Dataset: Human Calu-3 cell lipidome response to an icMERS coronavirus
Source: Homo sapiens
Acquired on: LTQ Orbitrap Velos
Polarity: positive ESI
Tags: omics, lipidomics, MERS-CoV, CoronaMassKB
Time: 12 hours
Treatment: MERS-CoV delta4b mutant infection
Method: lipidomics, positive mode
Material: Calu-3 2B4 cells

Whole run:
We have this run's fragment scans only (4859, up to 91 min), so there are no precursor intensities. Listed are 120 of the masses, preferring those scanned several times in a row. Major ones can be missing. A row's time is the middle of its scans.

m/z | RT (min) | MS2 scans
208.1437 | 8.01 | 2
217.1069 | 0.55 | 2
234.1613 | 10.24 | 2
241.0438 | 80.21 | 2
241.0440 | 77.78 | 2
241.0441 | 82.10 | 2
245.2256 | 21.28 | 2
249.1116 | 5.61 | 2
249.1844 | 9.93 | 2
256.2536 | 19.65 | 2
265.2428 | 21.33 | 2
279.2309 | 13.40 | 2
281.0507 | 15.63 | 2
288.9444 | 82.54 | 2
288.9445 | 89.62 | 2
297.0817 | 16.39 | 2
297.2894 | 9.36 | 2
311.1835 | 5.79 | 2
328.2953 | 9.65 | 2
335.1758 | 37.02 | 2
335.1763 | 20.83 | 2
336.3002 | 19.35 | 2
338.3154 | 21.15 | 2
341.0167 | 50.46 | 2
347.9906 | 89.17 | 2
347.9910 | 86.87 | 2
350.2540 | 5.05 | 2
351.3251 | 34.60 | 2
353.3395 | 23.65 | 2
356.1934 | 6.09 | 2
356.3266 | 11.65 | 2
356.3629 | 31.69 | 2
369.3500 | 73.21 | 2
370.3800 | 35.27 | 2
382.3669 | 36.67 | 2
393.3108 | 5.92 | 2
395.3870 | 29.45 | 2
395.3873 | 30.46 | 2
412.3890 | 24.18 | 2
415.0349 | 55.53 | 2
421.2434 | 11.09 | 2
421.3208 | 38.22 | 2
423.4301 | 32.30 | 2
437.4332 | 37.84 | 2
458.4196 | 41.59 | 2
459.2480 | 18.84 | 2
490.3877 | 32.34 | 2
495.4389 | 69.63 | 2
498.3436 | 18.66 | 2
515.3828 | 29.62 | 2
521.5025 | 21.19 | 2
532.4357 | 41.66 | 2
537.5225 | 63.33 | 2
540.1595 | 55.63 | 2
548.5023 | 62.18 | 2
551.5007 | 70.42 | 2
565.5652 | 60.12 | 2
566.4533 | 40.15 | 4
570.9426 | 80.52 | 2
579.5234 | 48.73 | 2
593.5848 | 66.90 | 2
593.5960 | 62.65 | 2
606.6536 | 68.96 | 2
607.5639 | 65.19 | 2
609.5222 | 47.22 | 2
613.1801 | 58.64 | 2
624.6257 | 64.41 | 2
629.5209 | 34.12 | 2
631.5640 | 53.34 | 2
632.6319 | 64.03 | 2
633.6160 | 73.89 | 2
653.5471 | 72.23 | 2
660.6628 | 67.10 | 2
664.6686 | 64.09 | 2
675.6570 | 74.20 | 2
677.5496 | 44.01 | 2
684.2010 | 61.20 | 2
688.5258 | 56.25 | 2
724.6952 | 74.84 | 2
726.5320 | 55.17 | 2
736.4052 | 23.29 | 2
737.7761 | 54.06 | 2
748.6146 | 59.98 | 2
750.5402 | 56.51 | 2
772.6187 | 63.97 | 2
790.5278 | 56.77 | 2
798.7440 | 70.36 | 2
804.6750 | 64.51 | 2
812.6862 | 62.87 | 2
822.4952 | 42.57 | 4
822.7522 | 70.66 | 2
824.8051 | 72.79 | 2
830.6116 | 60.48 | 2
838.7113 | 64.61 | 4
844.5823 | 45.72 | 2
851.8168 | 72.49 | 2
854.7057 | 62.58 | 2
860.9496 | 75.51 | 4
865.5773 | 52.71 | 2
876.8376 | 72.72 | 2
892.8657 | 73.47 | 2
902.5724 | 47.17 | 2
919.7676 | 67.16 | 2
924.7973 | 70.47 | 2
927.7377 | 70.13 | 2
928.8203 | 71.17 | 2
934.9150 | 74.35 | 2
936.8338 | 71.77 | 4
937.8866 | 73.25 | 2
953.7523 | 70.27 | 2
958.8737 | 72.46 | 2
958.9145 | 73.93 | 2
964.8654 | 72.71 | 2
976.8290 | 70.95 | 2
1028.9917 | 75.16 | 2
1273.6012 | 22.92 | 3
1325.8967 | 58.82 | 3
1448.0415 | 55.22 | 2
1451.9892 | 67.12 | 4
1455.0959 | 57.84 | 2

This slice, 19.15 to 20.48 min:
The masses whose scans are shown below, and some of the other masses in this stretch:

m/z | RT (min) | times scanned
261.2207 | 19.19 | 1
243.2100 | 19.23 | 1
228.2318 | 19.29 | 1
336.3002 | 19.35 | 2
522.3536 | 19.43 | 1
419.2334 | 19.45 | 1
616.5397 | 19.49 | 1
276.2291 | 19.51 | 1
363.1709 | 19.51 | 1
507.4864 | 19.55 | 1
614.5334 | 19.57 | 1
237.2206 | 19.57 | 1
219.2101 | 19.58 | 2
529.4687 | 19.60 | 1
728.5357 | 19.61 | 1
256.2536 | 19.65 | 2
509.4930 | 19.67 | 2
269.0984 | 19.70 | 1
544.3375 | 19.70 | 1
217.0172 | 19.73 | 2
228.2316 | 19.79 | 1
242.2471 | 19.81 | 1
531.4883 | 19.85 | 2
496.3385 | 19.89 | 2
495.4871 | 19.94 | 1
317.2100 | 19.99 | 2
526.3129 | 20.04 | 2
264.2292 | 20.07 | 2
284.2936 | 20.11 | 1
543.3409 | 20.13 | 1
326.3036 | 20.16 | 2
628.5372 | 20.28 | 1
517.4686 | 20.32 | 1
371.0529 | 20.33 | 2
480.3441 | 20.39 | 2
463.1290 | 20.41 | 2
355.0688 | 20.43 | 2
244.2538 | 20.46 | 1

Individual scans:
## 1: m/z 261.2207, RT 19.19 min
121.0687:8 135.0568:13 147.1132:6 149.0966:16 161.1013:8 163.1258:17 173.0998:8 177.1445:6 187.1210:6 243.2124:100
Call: The ion is C18H29O+. A better scan would help confirm this.

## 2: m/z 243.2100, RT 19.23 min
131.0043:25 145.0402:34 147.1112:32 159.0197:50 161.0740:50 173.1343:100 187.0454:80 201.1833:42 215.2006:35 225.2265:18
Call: The ion is C18H27+. A better scan would help confirm this. Much of the strong signal is not assigned to this ion.

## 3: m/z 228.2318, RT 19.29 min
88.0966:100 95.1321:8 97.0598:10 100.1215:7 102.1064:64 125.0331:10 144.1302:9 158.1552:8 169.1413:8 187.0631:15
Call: Best ion formula, uncertain: C14H30NO+. A better scan would help confirm this. Much of the strong signal is not assigned to this ion.

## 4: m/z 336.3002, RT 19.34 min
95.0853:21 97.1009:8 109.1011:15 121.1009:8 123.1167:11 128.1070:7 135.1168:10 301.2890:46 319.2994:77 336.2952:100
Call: Fragments with one fitting formula: 135.1168 C10H15+, 128.1070 C7H14NO+, 123.1167 C9H15+, 121.1009 C9H13+, 109.1011 C8H13+, 97.1009 C7H13+, 95.0853 C7H11+. Formula: undetermined. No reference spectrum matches.

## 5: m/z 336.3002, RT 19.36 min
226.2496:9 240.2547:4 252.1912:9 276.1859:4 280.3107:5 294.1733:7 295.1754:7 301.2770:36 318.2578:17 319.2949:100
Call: Best ion formula, uncertain: C20H38N3O+. A better scan would help confirm this. Much of the strong signal is not assigned to this ion.

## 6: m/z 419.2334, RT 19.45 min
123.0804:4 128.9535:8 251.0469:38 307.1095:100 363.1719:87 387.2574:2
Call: [M+H]+ of C24H35O4P; a weak lead is CC(C)(C)c1ccc(OP(=O)(O)Oc2ccccc2C(C)(C)C)c(C(C)(C)C)c1 or something close to it. Likely class: Organic phosphoric acids and derivatives.
Chance of each structure for C24H35O4P [M+H]+:
  CC(C)(C)c1ccc(OP(=O)(O)Oc2ccccc2C(C)(C)C)c(C(C)(C)C)c1 13%
  CC(C)(C)c1ccc(OP(=O)(O)Oc2ccc(C(C)(C)C)cc2C(C)(C)C)cc1 (in silico) 5%
  none of these 82%
Peak formulas, by exact mass:
  363.1719 = C20H28O4P+ (C4H8 lost)
  307.1095 = C16H20O4P+
  251.0469 = C12H12O4P+
  123.0804 = C8H11O+

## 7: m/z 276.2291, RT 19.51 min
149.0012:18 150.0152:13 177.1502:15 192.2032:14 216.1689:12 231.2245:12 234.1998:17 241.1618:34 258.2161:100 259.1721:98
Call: The ion is C16H31NNaO+. This ion alone may not settle the call. Much of the strong signal is not assigned to this ion.

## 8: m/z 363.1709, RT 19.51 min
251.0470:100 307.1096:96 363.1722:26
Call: Ion C20H28O4P+, likely [M+H]+ of C20H27O4P; structure open. Likely class: Organic phosphoric acids and derivatives.
Chance of each structure for C20H27O4P [M+H]+:
  bis(4-tert-butylphenyl) hydrogen phosphate, CC(C)(C)c1ccc(OP(=O)(O)Oc2ccc(C(C)(C)C)cc2)cc1 28%
  bis(2-tert-butylphenyl) hydrogen phosphate, CC(C)(C)c1ccccc1OP(=O)(O)Oc1ccccc1C(C)(C)C 8%
  none of these 64%
Peak formulas, by exact mass:
  363.1722 = precursor
  307.1096 = C16H20O4P+ (C4H8 lost)
  251.0470 = C12H12O4P+

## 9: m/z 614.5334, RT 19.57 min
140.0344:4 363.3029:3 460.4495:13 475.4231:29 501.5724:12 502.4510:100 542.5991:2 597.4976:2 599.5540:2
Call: Best ion formula, uncertain: C36H72NO6+. A better scan would help confirm this.

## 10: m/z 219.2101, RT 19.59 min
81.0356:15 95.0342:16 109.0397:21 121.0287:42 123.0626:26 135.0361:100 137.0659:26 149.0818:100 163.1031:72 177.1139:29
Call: The ion is C16H27+. A better scan would help confirm this. Much of the strong signal is not assigned to this ion.

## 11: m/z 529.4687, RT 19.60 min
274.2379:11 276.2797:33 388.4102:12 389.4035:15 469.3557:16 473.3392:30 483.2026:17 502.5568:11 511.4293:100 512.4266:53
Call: Best ion formula, uncertain: C32H62N2NaO2+. This ion alone may not settle the call.

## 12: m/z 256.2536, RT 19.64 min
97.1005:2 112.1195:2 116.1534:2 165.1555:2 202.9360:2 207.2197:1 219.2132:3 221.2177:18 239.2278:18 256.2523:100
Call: Mass differences fit NH3 to 239.2278, H2O + NH3 to 221.2177. Formula: undetermined. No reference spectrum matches.

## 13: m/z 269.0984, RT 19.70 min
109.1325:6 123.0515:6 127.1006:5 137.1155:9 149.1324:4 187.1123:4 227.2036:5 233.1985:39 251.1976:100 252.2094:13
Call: Best ion formula, uncertain: C17H17OS+. A better scan would help confirm this. Much of the strong signal is not assigned to this ion.

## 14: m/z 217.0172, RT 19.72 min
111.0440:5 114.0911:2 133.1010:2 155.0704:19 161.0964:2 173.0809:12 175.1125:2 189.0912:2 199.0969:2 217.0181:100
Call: Fragments with one fitting formula: 111.0440 C6H7O2+. Formula: undetermined. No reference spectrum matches.

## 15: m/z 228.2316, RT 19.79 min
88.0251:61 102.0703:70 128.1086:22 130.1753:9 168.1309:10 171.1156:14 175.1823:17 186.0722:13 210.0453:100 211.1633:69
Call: Best ion formula, uncertain: C14H30NO+. A better scan would help confirm this. Much of the strong signal is not assigned to this ion.

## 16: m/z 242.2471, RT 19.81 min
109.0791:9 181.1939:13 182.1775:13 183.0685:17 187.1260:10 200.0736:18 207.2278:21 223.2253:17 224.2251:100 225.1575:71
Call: Best ion formula, uncertain: C15H32NO+. A better scan would help confirm this. Much of the strong signal is not assigned to this ion.

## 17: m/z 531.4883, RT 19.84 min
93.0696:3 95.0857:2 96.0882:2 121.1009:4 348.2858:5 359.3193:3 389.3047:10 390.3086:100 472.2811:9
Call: Best ion formula, uncertain: C34H63N2O2+. A better scan would help confirm this. Much of the strong signal is not assigned to this ion.

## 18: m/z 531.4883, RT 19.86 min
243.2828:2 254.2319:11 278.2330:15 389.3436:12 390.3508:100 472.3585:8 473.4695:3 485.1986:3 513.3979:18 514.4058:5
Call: Best ion formula, uncertain: C34H63N2O2+. A better scan would help confirm this.
Peak formulas, by exact mass:
  390.3508 = C26H46O2+•

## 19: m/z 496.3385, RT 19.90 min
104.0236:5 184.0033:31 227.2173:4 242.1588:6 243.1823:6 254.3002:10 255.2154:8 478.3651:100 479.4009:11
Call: Best ion formula, uncertain: C24H51NO7P+. A better scan would help confirm this. Much of the strong signal is not assigned to this ion.

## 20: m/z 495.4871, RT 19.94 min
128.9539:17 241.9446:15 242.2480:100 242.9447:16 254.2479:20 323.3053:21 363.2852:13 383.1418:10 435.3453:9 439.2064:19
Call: Best ion formula, uncertain: C31H63N2O2+. A better scan would help confirm this.
Chance of each structure for C31H62N2O2 [M+H]+:
  N-[(pentadecanoylamino)methyl]pentadecanamide, CCCCCCCCCCCCCCC(=O)NCNC(=O)CCCCCCCCCCCCCC 17%
  none of these 83%
Peak formulas, by exact mass:
  323.3053 = C20H39N2O+
  254.2479 = C16H32NO+
  242.2480 = C15H32NO+

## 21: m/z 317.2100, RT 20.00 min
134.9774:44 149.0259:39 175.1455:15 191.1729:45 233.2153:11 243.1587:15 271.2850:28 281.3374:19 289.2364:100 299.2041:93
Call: Best ion formula, uncertain: C20H29O3+. Much of the strong signal is not assigned to this ion.

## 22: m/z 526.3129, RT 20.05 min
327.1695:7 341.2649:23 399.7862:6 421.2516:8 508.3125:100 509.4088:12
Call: Best ion formula, uncertain: C24H49NO9P+. A better scan would help confirm this. Much of the strong signal is not assigned to this ion.

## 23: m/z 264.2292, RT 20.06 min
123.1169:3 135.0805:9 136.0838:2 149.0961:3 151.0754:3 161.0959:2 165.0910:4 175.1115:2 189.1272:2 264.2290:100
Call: Best ion formula, uncertain: C15H31NNaO+. This ion alone may not settle the call.

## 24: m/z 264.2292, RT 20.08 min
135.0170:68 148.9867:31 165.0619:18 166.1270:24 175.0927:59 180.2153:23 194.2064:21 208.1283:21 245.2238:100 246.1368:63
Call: Best ion formula, uncertain: C15H31NNaO+. This ion alone may not settle the call. Much of the strong signal is not assigned to this ion.

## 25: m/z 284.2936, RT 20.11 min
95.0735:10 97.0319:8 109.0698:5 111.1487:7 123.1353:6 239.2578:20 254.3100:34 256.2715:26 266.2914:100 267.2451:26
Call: Best ion formula, uncertain: C18H38NO+. Much of the strong signal is not assigned to this ion.

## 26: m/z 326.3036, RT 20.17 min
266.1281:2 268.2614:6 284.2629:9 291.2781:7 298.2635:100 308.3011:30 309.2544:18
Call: Best ion formula, uncertain: C20H40NO2+. Much of the strong signal is not assigned to this ion.

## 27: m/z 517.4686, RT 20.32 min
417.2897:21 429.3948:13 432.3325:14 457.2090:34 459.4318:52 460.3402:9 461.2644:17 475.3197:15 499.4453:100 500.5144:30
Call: Best ion formula, uncertain: C31H62N2NaO2+. This ion alone may not settle the call. Much of the strong signal is not assigned to this ion.

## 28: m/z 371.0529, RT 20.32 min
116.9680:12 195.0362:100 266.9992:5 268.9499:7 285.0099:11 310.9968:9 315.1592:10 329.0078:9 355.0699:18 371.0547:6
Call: Reads as metal adduct ion. A better scan would help confirm this.

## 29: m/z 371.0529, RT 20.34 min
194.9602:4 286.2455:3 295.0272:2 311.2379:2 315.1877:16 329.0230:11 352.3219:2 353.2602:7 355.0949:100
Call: Reads as metal adduct ion. A better scan would help confirm this.

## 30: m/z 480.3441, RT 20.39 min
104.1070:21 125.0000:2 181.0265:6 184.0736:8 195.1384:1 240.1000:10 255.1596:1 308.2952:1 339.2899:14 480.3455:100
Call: Level 3: C24H50NO6P | [M+H]+ | LPC O-16:1 or isomer. Class: ether lysophosphatidylcholine.
Peak formulas, by exact mass:
  480.3455 = precursor
  240.1000 = C8H19NO5P+
  184.0736 = C5H15NO4P+
  181.0265 = C5H10O5P+
  125.0000 = C2H6O4P+
  104.1070 = C5H14NO+

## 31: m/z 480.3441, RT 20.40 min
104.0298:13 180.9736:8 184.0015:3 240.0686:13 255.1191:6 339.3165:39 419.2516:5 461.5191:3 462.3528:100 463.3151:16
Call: The ion is C24H51NO6P+. A better scan would help confirm this. Much of the strong signal is not assigned to this ion.

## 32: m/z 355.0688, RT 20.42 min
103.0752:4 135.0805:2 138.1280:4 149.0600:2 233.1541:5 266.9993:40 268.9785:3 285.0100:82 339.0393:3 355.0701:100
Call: Reads as siloxane background ion.

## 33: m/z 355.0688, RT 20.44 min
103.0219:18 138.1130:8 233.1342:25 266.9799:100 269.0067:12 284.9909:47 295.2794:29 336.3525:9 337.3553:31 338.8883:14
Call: Reads as siloxane background ion. A better scan would help confirm this.

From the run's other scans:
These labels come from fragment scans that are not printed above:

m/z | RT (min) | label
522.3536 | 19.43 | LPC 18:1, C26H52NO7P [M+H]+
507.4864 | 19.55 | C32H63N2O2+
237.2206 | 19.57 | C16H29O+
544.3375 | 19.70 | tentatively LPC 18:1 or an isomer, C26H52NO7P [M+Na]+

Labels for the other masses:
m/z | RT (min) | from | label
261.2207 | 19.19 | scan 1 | probably C18H29O+
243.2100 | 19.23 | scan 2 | probably C18H27+ (the spectrum may be mixed)
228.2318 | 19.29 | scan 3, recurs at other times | tentatively C14H30NO+ (the spectrum may be mixed) (perhaps background, or a peak's tail)
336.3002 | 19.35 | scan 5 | tentatively C20H38N3O+ (the spectrum may be mixed)
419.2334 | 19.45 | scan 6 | tentatively CC(C)(C)c1ccc(OP(=O)(O)Oc2ccccc2C(C)(C)C)c(C(C)(C)C)c1 or an isomer, C24H35O4P [M+H]+, usually a lab contaminant
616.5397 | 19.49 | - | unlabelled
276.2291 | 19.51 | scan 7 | probably C16H31NNaO+ (the spectrum may be mixed)
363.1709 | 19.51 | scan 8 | probably C20H27O4P [M+H]+
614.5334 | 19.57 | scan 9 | tentatively C36H72NO6+
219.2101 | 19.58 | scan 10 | probably C16H27+ (the spectrum may be mixed)
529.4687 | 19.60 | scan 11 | tentatively C32H62N2NaO2+
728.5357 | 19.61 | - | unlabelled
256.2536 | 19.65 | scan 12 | unlabelled
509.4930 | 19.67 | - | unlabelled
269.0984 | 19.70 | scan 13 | tentatively C17H17OS+ (the spectrum may be mixed)
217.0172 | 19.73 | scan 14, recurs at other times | unlabelled (perhaps background, or a peak's tail)
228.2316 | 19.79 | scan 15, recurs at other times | tentatively C14H30NO+ (the spectrum may be mixed) (perhaps background, or a peak's tail)
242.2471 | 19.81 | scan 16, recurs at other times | tentatively C15H32NO+ (the spectrum may be mixed) (perhaps background, or a peak's tail)
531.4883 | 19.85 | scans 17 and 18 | tentatively C34H63N2O2+ (the spectrum may be mixed)
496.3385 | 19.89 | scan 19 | tentatively C24H51NO7P+ (the spectrum may be mixed)
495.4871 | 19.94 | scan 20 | tentatively C31H63N2O2+
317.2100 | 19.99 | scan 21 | tentatively C20H29O3+ (the spectrum may be mixed)
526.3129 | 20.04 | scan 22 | tentatively C24H49NO9P+ (the spectrum may be mixed)
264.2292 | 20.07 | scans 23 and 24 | tentatively C15H31NNaO+
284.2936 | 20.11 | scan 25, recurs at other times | tentatively C18H38NO+ (the spectrum may be mixed) (perhaps background, or a peak's tail)
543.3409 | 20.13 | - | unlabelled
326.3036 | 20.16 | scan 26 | tentatively C20H40NO2+ (the spectrum may be mixed)
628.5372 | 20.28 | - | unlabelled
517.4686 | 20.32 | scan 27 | tentatively C31H62N2NaO2+ (the spectrum may be mixed)
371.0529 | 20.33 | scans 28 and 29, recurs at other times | probably a metal adduct ion (perhaps background, or a peak's tail)
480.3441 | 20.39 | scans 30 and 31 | tentatively LPC O-16:1 or an isomer, C24H50NO6P [M+H]+
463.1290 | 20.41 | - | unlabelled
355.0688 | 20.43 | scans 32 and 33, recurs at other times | probably a siloxane background ion (perhaps background, or a peak's tail)
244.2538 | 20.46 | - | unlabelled